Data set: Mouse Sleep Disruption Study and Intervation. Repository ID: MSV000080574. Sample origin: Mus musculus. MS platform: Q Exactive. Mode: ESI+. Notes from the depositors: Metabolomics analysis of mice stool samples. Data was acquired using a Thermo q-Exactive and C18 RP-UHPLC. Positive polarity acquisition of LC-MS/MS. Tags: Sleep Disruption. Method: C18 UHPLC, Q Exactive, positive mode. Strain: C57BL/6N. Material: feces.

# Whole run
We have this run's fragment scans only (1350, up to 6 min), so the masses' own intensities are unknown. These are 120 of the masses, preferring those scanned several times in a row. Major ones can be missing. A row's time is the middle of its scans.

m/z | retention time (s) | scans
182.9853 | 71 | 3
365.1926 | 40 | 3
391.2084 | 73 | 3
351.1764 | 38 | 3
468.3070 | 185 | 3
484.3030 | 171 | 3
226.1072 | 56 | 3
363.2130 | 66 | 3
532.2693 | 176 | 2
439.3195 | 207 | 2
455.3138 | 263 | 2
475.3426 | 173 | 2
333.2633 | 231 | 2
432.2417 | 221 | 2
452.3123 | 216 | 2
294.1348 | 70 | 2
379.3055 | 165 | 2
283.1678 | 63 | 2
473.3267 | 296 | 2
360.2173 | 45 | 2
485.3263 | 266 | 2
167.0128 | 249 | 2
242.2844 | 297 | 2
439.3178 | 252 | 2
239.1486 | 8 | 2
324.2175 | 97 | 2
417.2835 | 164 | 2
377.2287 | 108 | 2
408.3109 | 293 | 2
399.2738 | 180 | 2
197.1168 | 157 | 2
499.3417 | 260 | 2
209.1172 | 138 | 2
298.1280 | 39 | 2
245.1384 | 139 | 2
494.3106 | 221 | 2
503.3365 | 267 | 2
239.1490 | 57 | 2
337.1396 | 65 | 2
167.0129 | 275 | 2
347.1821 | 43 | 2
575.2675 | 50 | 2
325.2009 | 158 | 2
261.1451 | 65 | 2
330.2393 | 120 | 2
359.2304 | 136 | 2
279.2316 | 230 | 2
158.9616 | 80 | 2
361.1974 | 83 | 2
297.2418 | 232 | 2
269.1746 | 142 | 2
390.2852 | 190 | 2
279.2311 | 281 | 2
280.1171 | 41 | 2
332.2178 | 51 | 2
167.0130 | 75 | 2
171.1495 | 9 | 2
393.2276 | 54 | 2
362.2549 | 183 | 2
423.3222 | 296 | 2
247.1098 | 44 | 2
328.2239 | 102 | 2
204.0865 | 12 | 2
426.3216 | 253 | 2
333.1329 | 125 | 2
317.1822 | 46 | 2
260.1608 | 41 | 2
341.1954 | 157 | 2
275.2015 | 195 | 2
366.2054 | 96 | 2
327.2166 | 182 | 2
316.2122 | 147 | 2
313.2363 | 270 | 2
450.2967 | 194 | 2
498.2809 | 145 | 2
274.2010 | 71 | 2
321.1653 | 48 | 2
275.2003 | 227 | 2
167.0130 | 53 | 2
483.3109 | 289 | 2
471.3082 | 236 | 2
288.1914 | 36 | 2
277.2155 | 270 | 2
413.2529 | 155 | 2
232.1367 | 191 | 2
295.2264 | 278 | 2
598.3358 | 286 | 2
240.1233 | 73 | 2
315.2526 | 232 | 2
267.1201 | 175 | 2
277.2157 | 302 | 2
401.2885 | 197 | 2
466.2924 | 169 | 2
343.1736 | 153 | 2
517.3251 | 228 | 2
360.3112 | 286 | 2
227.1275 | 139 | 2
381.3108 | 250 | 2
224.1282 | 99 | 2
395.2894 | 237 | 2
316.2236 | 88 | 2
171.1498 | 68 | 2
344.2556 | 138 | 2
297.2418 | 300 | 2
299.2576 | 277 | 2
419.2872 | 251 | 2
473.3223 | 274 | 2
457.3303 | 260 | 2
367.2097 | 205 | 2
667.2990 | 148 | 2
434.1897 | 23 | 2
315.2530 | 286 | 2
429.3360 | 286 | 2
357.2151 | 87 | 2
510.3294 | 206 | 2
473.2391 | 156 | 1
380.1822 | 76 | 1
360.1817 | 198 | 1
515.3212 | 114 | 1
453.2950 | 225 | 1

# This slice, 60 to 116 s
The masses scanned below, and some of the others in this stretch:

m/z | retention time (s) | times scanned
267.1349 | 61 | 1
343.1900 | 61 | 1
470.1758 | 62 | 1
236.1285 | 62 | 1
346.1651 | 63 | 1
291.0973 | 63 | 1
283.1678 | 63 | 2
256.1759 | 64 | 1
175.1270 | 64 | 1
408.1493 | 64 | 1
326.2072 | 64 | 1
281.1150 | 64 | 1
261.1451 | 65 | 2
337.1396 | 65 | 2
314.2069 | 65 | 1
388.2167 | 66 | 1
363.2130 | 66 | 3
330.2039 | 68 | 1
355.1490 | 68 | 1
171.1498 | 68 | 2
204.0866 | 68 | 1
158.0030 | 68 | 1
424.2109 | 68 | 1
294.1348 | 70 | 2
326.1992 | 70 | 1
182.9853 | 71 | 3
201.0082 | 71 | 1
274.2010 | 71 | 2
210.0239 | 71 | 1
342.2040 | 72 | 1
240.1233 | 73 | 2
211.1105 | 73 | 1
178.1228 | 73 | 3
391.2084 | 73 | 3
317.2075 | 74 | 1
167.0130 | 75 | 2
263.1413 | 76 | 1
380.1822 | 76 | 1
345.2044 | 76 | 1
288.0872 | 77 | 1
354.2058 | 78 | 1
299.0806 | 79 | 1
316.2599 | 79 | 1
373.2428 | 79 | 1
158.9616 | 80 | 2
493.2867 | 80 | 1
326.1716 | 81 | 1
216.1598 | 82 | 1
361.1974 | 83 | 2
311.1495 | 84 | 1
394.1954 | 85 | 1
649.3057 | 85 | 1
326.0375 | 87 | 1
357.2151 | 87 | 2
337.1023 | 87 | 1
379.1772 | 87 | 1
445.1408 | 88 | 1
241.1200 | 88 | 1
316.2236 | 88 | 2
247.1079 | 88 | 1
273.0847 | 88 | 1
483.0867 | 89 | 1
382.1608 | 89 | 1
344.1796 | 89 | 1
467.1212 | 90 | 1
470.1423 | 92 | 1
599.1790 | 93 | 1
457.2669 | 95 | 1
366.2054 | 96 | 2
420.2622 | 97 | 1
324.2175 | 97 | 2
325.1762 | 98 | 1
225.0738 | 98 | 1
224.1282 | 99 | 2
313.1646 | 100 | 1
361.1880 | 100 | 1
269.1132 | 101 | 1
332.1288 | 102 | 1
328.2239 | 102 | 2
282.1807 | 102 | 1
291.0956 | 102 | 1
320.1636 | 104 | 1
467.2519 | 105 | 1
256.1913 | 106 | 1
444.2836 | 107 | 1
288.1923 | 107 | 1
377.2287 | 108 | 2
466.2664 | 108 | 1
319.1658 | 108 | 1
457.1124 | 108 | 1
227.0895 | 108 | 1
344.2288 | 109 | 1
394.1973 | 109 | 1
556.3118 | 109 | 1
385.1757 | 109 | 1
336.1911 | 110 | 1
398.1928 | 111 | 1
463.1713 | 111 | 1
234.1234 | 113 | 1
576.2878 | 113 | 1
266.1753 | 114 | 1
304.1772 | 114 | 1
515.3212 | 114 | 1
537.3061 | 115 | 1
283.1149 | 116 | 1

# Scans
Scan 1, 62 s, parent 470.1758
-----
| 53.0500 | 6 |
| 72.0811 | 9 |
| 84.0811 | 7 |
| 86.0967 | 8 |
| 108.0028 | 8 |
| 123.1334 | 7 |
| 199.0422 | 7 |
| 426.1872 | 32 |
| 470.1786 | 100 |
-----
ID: Losses from the precursor: CO2 to 426.1872. By mass alone: 86.0967 C5H12N+, 84.0811 C5H10N+, 72.0811 C4H10N+.

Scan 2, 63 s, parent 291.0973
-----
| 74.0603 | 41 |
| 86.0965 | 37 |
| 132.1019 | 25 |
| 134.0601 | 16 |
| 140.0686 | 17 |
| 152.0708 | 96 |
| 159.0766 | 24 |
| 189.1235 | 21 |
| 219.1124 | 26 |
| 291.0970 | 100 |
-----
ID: Best ion formula, uncertain: C14H15N2O5+. Estimated probability 0.53.

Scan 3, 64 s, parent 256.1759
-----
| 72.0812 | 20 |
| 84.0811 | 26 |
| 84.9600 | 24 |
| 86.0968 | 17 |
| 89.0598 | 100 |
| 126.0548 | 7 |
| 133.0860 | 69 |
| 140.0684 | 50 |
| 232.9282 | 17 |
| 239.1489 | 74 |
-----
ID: Ion formula C10H26NO6+; adduct and structure open. Estimated probability 1.00. Likely class: Organooxygen compounds.

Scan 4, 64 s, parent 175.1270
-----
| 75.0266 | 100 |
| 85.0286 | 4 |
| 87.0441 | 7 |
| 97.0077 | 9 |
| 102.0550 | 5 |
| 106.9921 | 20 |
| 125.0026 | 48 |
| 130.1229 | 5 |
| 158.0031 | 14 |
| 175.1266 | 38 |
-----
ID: Likely formula C8H18N2S ([M+H]+, ion C8H19N2S+). Estimated probability 0.71.
Chance of each structure for C8H18N2S [M+H]+: N-(2-methylsulfanylethyl)piperidin-4-amine, CSCCNC1CCNCC1, p=0.39 | none of these, p=0.61

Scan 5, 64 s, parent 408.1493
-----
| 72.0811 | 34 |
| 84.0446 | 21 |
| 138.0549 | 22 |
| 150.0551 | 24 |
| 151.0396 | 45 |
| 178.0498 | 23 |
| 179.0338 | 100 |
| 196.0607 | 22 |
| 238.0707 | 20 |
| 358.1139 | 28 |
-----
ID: Likely formula C16H25NO11 ([M+H]+, ion C16H26NO11+). Estimated probability 0.86. Likely class: Organooxygen compounds.
Chance of each structure for C16H25NO11 [M+H]+: COC1(C(=O)O)CC(O)C(NC(C)=O)C(C(OC(C)=O)C(O)COC(C)=O)O1 (in silico), p=0.08 | COC1(C(=O)O)CC(OC(C)=O)C(NC(C)=O)C(C(O)C(O)COC(C)=O)O1, p=0.04 | none of these, p=0.88

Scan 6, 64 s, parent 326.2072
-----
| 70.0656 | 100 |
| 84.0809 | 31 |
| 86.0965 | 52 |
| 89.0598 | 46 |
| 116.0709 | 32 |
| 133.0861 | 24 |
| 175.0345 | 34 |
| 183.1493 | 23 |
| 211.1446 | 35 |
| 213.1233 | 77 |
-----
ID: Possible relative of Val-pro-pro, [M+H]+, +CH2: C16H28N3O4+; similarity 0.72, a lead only. Ranked ion formulas (unconfirmed): C16H28N3O4+ 0.85. If right, neutral C16H27N3O4, [M+H]+. Under C16H28N3O4+: assigned product ions: 213.1233 C10H17N2O3+, 86.0965 C5H12N+, 70.0656 C4H8N+.

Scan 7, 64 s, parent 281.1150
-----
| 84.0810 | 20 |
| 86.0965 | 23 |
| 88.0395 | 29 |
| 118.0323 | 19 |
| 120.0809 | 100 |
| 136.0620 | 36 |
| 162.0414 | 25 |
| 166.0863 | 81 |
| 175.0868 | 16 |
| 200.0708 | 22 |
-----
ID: [M+H]+ of C13H16N2O5; probably Asp-Phe, NC(CC(=O)O)C(=O)NC(Cc1ccccc1)C(=O)O or a near isomer. This scan alone may not settle the call. Estimated probability 0.74.

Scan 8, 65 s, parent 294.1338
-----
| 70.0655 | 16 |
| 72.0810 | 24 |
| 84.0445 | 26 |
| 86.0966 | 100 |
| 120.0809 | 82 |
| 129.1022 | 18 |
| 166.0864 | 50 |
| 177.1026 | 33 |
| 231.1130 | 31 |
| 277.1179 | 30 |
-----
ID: Best ion formula, uncertain: C15H20NO5+. This scan alone may not settle the call. Estimated probability 0.69.

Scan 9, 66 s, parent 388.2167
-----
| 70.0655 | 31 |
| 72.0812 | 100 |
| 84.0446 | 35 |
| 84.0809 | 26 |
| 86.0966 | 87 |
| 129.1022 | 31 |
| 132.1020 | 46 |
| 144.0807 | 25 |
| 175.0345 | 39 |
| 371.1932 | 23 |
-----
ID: Likely formula C16H29N5O6 ([M+H]+, ion C16H30N5O6+). This scan alone may not settle the call. Estimated probability 0.78.
Chance of each structure for C16H29N5O6 [M+H]+: Gln-Gln-Leu, CC(C)CC(NC(=O)C(CCC(N)=O)NC(=O)C(N)CCC(N)=O)C(=O)O, p=0.31 | Gln-Gln-Ile, CCC(C)C(NC(=O)C(CCC(N)=O)NC(=O)C(N)CCC(N)=O)C(=O)O, p=0.07 | none of these, p=0.62

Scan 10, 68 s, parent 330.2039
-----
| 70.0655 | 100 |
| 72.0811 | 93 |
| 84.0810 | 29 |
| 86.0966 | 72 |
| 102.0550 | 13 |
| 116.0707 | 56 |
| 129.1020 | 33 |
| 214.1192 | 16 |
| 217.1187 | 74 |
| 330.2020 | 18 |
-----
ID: Fragments: 217.1187 C9H17N2O4+, 72.0811 C4H10N+, 70.0655 C4H8N+. [M+H]+ of C15H27N3O5; a weak lead is Ile-Thr-Pro, CCC(C)C(N)C(=O)NC(C(=O)N1CCCC1C(=O)O)C(C)O or something close to it. Estimated probability 0.51. Likely class: Carboxylic acids and derivatives.
Chance of each structure for C15H27N3O5 [M+H]+: Ile-Thr-Pro, CCC(C)C(N)C(=O)NC(C(=O)N1CCCC1C(=O)O)C(C)O, p=0.09 | Leu-Thr-Pro, CC(C)CC(N)C(=O)NC(C(=O)N1CCCC1C(=O)O)C(C)O, p=0.07 | none of these, p=0.84

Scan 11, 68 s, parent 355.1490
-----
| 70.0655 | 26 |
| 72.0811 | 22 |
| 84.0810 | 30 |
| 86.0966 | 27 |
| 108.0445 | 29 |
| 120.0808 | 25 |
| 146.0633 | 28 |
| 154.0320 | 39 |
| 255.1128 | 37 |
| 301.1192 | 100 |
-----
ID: Best ion formula, uncertain: C16H23N2O7+. This scan alone may not settle the call. Estimated probability 0.76.

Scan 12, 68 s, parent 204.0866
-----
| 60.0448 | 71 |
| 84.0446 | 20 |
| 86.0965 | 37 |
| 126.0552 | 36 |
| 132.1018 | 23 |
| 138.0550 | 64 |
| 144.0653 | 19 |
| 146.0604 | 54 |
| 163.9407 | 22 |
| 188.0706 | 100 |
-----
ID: Fragment formulas: 138.0550 C7H8NO2+, 60.0448 C2H6NO+. Best ion formula, uncertain: C8H14NO5+. Estimated probability 0.76.
Chance of each structure for C8H15NO6 [M+H-H2O]+: N-acetylglucosamine, CC(=O)NC1C(O)OC(CO)C(O)C1O, p=0.11 | N-Acetyl-glucopyranosylamine, CC(=O)NC1OC(CO)C(O)C(O)C1O, p=0.07 | none of these, p=0.82

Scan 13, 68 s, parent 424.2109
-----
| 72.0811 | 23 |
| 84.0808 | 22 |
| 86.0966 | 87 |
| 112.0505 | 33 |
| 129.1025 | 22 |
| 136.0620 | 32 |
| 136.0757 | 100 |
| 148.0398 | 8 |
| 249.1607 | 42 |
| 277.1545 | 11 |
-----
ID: [M+H]+ of C20H29N3O7; a weak lead is Ile-Tyr-Glu, CCC(C)C(N)C(=O)NC(Cc1ccc(O)cc1)C(=O)NC(CCC(=O)O)C(=O)O or something close to it. Estimated probability 0.52. Likely class: Polypeptides.
Chance of each structure for C20H29N3O7 [M+H]+: Ile-Tyr-Glu, CCC(C)C(N)C(=O)NC(Cc1ccc(O)cc1)C(=O)NC(CCC(=O)O)C(=O)O, p=0.43 | Leu-Tyr-Glu, CC(C)CC(N)C(=O)NC(Cc1ccc(O)cc1)C(=O)NC(CCC(=O)O)C(=O)O, p=0.07 | none of these, p=0.50

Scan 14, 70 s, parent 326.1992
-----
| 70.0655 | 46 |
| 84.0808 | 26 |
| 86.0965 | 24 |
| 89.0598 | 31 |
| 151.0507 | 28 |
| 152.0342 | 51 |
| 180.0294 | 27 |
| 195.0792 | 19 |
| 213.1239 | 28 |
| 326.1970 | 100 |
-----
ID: By mass alone: 89.0598 C4H9O2+, 86.0965 C5H12N+, 84.0808 C5H10N+, 70.0655 C4H8N+.

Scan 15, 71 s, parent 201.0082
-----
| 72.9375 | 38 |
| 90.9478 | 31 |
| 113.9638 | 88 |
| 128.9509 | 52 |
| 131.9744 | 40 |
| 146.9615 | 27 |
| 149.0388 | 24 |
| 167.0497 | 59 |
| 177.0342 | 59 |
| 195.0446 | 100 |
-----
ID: Probably not a sample metabolite as such: iron adduct ion, FeC7H10N2Na+. Estimated probability 0.96.

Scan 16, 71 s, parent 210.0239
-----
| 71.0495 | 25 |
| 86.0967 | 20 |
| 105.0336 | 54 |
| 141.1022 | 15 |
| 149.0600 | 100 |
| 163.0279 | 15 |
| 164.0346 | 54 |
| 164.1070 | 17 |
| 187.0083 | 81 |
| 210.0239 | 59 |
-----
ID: No confident match or formula.

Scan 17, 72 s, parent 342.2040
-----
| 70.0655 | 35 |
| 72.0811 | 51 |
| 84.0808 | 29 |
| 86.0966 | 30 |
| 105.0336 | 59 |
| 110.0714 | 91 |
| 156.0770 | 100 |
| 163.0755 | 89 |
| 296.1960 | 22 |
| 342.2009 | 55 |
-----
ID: Best ion formula, uncertain: C16H28N3O5+. This scan alone may not settle the call. Estimated probability 0.69.

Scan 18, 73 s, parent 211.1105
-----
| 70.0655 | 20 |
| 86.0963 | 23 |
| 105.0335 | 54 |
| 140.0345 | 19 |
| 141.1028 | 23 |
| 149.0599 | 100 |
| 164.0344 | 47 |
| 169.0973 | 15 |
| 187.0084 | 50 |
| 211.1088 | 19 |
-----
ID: By mass alone: 86.0963 C5H12N+.

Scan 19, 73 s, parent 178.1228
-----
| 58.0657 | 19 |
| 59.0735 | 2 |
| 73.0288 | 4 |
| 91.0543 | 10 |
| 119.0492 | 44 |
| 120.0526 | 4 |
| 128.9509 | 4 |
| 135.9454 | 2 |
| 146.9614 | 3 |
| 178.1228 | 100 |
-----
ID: Fragments: 119.0492 C8H7O+, 91.0543 C7H7+, 58.0657 C3H8N+. [M]+ of C11H16NO, probably trimethyl(phenacyl)azanium, C[N+](C)(C)CC(=O)c1ccccc1. Estimated probability 0.76.
Chance of each structure for C11H16NO [M]+: trimethyl(phenacyl)azanium, C[N+](C)(C)CC(=O)c1ccccc1, p=0.76 | none of these, p=0.24

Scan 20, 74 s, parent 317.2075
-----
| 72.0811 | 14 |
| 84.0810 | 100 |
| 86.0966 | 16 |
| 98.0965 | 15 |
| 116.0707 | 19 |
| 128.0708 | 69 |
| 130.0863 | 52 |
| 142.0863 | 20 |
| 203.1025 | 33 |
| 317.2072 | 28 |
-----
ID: Fragments: 203.1025 C8H15N2O4+, 130.0863 C6H12NO2+, 128.0708 C6H10NO2+, 84.0810 C5H10N+. Likely formula C15H28N2O5 ([M+H]+, ion C15H29N2O5+). Estimated probability 0.85. Likely class: Carboxylic acids and derivatives.

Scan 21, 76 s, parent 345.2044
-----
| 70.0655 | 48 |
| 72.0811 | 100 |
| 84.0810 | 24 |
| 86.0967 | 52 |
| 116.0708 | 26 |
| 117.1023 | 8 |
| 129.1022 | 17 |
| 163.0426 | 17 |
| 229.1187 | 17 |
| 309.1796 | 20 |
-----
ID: By mass alone: 116.0708 C5H10NO2+, 86.0967 C5H12N+, 84.0810 C5H10N+, 72.0811 C4H10N+, 70.0655 C4H8N+.

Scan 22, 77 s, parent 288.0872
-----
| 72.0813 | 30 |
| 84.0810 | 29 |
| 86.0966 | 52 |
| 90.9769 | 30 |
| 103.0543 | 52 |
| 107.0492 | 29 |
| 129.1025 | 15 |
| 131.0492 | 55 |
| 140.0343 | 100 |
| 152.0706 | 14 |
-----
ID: Likely formula C15H13NO5 ([M+H]+, ion C15H14NO5+). Estimated probability 0.97.
Chance of each structure for C15H13NO5 [M+H]+: O=C(OC(Cc1ccccc1)C(=O)O)c1cccnc1O (in silico), p=0.17 | O=C(O)c1ccc(=O)n(C(Cc2ccccc2)C(=O)O)c1, p=0.10 | none of these, p=0.73

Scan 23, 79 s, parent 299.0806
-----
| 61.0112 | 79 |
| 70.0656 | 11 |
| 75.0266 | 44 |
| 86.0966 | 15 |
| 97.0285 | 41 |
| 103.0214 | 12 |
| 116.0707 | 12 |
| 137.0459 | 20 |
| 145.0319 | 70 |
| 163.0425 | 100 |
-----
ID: Level 2: 5'-Methylthioinosine | C11H14N4O4S | [M+H]+ | CSCC1OC(n2cnc3c(=O)nc[nH]c32)C(O)C1O Isomers are not excluded. (Nucleosides, nucleotides, and analogues > 5-deoxyribonucleosides)

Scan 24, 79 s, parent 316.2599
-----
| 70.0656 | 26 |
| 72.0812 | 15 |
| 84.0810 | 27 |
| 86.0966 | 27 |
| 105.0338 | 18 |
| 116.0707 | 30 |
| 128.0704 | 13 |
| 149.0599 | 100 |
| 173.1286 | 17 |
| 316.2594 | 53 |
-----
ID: Best ion formula, uncertain: C16H34N3O3+. Estimated probability 0.51.

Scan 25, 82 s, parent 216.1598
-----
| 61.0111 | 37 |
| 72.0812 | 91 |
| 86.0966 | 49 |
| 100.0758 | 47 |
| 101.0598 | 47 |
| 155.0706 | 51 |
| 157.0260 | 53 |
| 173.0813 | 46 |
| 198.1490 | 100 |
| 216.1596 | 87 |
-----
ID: Ion formula C11H22NO3+; adduct and structure open. Estimated probability 0.98.

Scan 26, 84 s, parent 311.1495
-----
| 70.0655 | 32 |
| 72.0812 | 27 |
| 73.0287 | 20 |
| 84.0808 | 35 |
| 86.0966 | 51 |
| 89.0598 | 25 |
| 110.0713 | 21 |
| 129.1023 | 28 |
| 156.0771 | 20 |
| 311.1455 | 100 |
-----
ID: By mass alone: 89.0598 C4H9O2+, 86.0966 C5H12N+, 84.0808 C5H10N+, 72.0812 C4H10N+, 70.0655 C4H8N+.

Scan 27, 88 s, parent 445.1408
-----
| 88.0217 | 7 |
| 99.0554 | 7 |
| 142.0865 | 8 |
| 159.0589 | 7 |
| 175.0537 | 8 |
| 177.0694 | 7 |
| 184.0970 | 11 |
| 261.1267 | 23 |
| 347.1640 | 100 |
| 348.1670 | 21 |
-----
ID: Fragments: 347.1640 C15H27N2O5S+, 184.0970 C9H14NO3+, 142.0865 C7H12NO2+. Likely formula C15H29N2O9PS ([M+H]+, ion C15H30N2O9PS+). Estimated probability 0.96. Likely class: Carboxylic acids and derivatives.
Chance of each structure for C15H29N2O9PS [M+H]+: CC(O)CC(=O)SCCNC(=O)CCNC(=O)C(O)C(C)(C)COP(=O)(O)O (in silico), p=0.17 | none of these, p=0.83

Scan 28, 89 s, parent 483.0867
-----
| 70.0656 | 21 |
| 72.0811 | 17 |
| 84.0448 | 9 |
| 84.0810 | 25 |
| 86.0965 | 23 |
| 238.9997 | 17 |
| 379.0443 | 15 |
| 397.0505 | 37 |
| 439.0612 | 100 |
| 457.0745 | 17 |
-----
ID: By mass alone: 86.0965 C5H12N+, 84.0810 C5H10N+, 84.0448 C4H6NO+, 72.0811 C4H10N+, 70.0656 C4H8N+.

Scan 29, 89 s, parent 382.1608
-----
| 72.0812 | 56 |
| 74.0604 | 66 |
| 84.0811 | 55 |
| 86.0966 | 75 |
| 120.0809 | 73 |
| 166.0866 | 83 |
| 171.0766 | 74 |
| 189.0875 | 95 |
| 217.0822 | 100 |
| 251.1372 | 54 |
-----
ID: Assigned product ions: 217.0822 C8H13N2O5+, 189.0875 C7H13N2O4+, 166.0866 C9H12NO2+, 86.0966 C5H12N+. Likely formula C17H23N3O7 ([M+H]+, ion C17H24N3O7+). Estimated probability 0.93.
Chance of each structure for C17H23N3O7 [M+H]+: Asp-Thr-Phe, CC(O)C(NC(=O)C(N)CC(=O)O)C(=O)NC(Cc1ccccc1)C(=O)O, p=0.09 | Ser-Glu-Phe, NC(CO)C(=O)NC(CCC(=O)O)C(=O)NC(Cc1ccccc1)C(=O)O, p=0.07 | Glu-Ser-Phe, NC(CCC(=O)O)C(=O)NC(CO)C(=O)NC(Cc1ccccc1)C(=O)O, p=0.04 | none of these, p=0.80

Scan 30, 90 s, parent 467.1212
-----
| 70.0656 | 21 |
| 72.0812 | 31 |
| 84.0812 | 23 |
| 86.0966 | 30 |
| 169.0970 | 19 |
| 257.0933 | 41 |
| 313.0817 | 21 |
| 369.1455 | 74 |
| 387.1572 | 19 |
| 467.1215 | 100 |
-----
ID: Appears at about the same time as scan 27, and together they fit one molecule, C15H29N2O9PS, as [M+H]+ there and [M+Na]+ here. The ion is then C15H29N2NaO9PS+.

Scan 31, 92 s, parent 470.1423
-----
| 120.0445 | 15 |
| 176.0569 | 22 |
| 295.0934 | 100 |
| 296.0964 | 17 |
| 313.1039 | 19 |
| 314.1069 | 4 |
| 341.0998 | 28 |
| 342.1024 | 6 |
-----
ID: Likely formula C20H19N7O7 ([M+H]+, ion C20H20N7O7+). Estimated probability 0.99. Likely class: Carboxylic acids and derivatives.
Chance of each structure for C20H19N7O7 [M+H]+: N=c1nc(O)c2nc(CN(C=O)c3ccc(C(=O)NC(CCC(=O)O)C(=O)O)cc3)cnc2[nH]1, p=0.45 | none of these, p=0.55

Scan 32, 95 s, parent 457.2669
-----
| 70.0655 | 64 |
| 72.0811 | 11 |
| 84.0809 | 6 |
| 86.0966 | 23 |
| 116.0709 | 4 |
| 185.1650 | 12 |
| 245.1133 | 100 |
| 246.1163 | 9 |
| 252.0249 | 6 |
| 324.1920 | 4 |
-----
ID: Likely formula C21H36N4O7 ([M+H]+, ion C21H37N4O7+). This scan alone may not settle the call. Estimated probability 0.77.

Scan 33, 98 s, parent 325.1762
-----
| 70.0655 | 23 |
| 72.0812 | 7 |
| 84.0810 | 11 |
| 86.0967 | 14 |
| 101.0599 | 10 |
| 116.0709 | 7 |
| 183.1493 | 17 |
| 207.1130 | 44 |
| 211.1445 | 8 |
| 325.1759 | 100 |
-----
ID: Ion formula C16H25N2O5+; adduct and structure open. Estimated probability 0.97.

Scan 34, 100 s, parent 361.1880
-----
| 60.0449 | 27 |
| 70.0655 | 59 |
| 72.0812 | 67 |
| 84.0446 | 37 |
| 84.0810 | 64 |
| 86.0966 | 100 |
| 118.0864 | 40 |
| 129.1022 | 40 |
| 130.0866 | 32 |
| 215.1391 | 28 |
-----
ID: Ranked ion formulas (unconfirmed): C18H25N4O4+ 0.09. By mass alone: 118.0864 C5H12NO2+, 86.0966 C5H12N+, 84.0810 C5H10N+, 72.0812 C4H10N+, 70.0655 C4H8N+.

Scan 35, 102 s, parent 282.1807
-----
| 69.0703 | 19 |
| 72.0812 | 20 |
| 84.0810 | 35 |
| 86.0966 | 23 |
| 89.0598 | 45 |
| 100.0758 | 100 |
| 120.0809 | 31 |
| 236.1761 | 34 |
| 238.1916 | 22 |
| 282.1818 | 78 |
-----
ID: Peaks explained: 236.1761 C13H22N3O+, 100.0758 C5H10NO+, 84.0810 C5H10N+. Likely formula C14H23N3O3 ([M+H]+, ion C14H24N3O3+). Estimated probability 0.72.
Chance of each structure for C14H23N3O3 [M+H]+: His-C8:0, CCCCCCCC(=O)NC(Cc1ncc[nH]1)C(=O)O, p=0.14 | none of these, p=0.86

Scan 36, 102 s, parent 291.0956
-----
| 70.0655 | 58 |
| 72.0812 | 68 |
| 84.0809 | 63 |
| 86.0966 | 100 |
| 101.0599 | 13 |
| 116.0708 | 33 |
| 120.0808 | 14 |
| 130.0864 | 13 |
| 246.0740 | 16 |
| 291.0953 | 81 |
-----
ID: Assigned ions: 86.0966 C5H12N+, 84.0809 C5H10N+, 72.0812 C4H10N+, 70.0655 C4H8N+. Best ion formula, uncertain: C12H16N2NaO5+. Estimated probability 0.53.

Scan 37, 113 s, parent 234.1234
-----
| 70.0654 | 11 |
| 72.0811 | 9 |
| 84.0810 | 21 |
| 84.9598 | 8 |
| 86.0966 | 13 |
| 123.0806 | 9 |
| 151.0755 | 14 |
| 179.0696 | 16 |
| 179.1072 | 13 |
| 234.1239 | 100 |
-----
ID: Best ion formula, uncertain: C12H16N3O2+. The call may need more than this one scan. Estimated probability 0.69.

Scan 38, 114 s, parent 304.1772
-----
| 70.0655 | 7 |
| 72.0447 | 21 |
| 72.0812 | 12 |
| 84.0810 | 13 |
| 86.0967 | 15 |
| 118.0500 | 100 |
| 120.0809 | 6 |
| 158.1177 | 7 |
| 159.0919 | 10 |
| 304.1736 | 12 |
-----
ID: Best ion formula, uncertain: C14H26NO6+. Estimated probability 0.62.
Chance of each structure for C14H25NO6 [M+H]+: CC(C)(C)OC(=O)CN(CC(=O)O)CC(=O)OC(C)(C)C, p=0.22 | none of these, p=0.78

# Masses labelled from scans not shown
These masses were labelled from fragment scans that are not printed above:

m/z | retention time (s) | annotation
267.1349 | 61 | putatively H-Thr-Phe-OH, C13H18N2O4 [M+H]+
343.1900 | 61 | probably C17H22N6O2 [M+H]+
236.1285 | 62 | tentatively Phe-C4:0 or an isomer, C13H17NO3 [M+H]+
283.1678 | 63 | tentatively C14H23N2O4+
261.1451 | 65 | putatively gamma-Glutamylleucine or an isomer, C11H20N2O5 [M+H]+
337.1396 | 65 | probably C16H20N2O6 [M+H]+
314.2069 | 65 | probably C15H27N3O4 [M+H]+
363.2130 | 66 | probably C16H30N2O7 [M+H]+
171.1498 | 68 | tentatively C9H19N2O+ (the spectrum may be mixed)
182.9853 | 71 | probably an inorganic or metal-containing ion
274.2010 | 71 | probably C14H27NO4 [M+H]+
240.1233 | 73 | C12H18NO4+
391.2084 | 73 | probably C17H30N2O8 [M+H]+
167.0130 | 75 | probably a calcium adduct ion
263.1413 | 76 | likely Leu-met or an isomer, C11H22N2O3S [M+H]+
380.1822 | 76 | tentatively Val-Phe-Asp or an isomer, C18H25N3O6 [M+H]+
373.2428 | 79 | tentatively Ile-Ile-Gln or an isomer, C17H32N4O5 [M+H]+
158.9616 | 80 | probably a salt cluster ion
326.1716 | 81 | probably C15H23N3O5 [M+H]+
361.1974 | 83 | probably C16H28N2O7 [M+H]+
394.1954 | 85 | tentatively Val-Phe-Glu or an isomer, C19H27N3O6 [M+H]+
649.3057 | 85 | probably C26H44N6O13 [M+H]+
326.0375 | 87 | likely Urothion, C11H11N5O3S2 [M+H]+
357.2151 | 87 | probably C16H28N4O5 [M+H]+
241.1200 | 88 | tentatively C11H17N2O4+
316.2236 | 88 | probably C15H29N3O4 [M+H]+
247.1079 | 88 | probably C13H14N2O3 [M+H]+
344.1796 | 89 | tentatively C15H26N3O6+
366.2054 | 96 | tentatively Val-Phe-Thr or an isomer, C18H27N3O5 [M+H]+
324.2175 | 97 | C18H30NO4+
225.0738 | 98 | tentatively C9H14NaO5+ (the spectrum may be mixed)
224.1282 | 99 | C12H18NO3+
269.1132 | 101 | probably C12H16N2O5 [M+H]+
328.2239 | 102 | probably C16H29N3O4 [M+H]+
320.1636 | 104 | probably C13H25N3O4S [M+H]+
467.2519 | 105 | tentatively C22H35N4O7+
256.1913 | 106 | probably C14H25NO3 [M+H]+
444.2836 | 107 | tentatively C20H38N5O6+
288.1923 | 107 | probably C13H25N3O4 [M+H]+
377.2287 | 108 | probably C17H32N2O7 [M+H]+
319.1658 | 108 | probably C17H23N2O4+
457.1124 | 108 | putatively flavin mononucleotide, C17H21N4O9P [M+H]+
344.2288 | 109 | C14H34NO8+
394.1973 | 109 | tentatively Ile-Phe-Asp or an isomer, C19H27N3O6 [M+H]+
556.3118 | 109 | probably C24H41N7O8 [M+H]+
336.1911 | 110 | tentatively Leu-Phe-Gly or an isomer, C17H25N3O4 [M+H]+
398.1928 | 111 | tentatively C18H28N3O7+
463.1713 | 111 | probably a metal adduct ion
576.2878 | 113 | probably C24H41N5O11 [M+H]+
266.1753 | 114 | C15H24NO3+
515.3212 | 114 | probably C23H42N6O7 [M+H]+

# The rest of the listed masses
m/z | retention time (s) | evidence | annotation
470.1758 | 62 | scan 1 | no label
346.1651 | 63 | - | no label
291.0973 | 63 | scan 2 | tentatively C14H15N2O5+
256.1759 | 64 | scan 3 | C10H26NO6+
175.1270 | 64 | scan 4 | probably C8H18N2S [M+H]+
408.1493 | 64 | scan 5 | probably C16H25NO11 [M+H]+
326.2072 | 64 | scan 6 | no label
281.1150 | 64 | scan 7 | likely Asp-Phe or an isomer, C13H16N2O5 [M+H]+
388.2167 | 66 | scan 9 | probably C16H29N5O6 [M+H]+
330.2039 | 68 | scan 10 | tentatively Ile-Thr-Pro or an isomer, C15H27N3O5 [M+H]+
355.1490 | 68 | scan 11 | tentatively C16H23N2O7+
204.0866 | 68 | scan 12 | tentatively C8H14NO5+
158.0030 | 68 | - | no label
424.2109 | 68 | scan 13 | tentatively Ile-Tyr-Glu or an isomer, C20H29N3O7 [M+H]+
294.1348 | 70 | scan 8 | tentatively C15H20NO5+
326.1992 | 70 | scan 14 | no label
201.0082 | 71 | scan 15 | probably an iron adduct ion
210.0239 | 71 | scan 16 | no label
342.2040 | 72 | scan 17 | tentatively C16H28N3O5+
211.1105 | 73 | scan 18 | no label
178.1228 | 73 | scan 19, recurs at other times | likely trimethyl(phenacyl)azanium, C11H16NO [M]+ (perhaps background, or a peak's tail)
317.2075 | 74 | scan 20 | probably C15H28N2O5 [M+H]+
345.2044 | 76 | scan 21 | no label
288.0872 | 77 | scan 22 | probably C15H13NO5 [M+H]+
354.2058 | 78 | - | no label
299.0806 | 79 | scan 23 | putatively 5'-Methylthioinosine, C11H14N4O4S [M+H]+
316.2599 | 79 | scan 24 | tentatively C16H34N3O3+
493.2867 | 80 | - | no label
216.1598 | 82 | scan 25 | C11H22NO3+
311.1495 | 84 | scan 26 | no label
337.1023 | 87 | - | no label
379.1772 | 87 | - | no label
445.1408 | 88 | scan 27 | probably C15H29N2O9PS [M+H]+
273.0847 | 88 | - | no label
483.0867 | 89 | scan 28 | no label
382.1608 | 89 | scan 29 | probably C17H23N3O7 [M+H]+
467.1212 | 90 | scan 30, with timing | probably [M+Na]+ of the molecule that gives 445.1408 (C15H29N2O9PS)
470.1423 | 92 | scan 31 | probably C20H19N7O7 [M+H]+
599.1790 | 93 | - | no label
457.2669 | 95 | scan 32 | probably C21H36N4O7 [M+H]+
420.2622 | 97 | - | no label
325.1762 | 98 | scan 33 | C16H25N2O5+
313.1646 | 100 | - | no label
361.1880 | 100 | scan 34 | no label
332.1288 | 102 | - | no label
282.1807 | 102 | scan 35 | probably C14H23N3O3 [M+H]+
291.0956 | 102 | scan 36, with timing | probably [M+Na]+ of the molecule that gives 269.1132 (C12H16N2O5)
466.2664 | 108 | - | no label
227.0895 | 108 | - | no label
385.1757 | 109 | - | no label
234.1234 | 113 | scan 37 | tentatively C12H16N3O2+
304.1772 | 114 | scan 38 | tentatively C14H26NO6+
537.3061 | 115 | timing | probably [M+Na]+ of the molecule that gives 515.3212 (C23H42N6O7)
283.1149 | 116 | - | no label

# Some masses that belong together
- At 88 s, 2 masses probably come from one molecule, C15H29N2O9PS: 445.1408 [M+H]+ and 467.1212 [M+Na]+.
- At 101 s, 2 masses probably come from one molecule, C12H16N2O5: 269.1132 [M+H]+ and 291.0956 [M+Na]+.
- At 114 s, 2 masses probably come from one molecule, C23H42N6O7: 515.3212 [M+H]+ and 537.3061 [M+Na]+.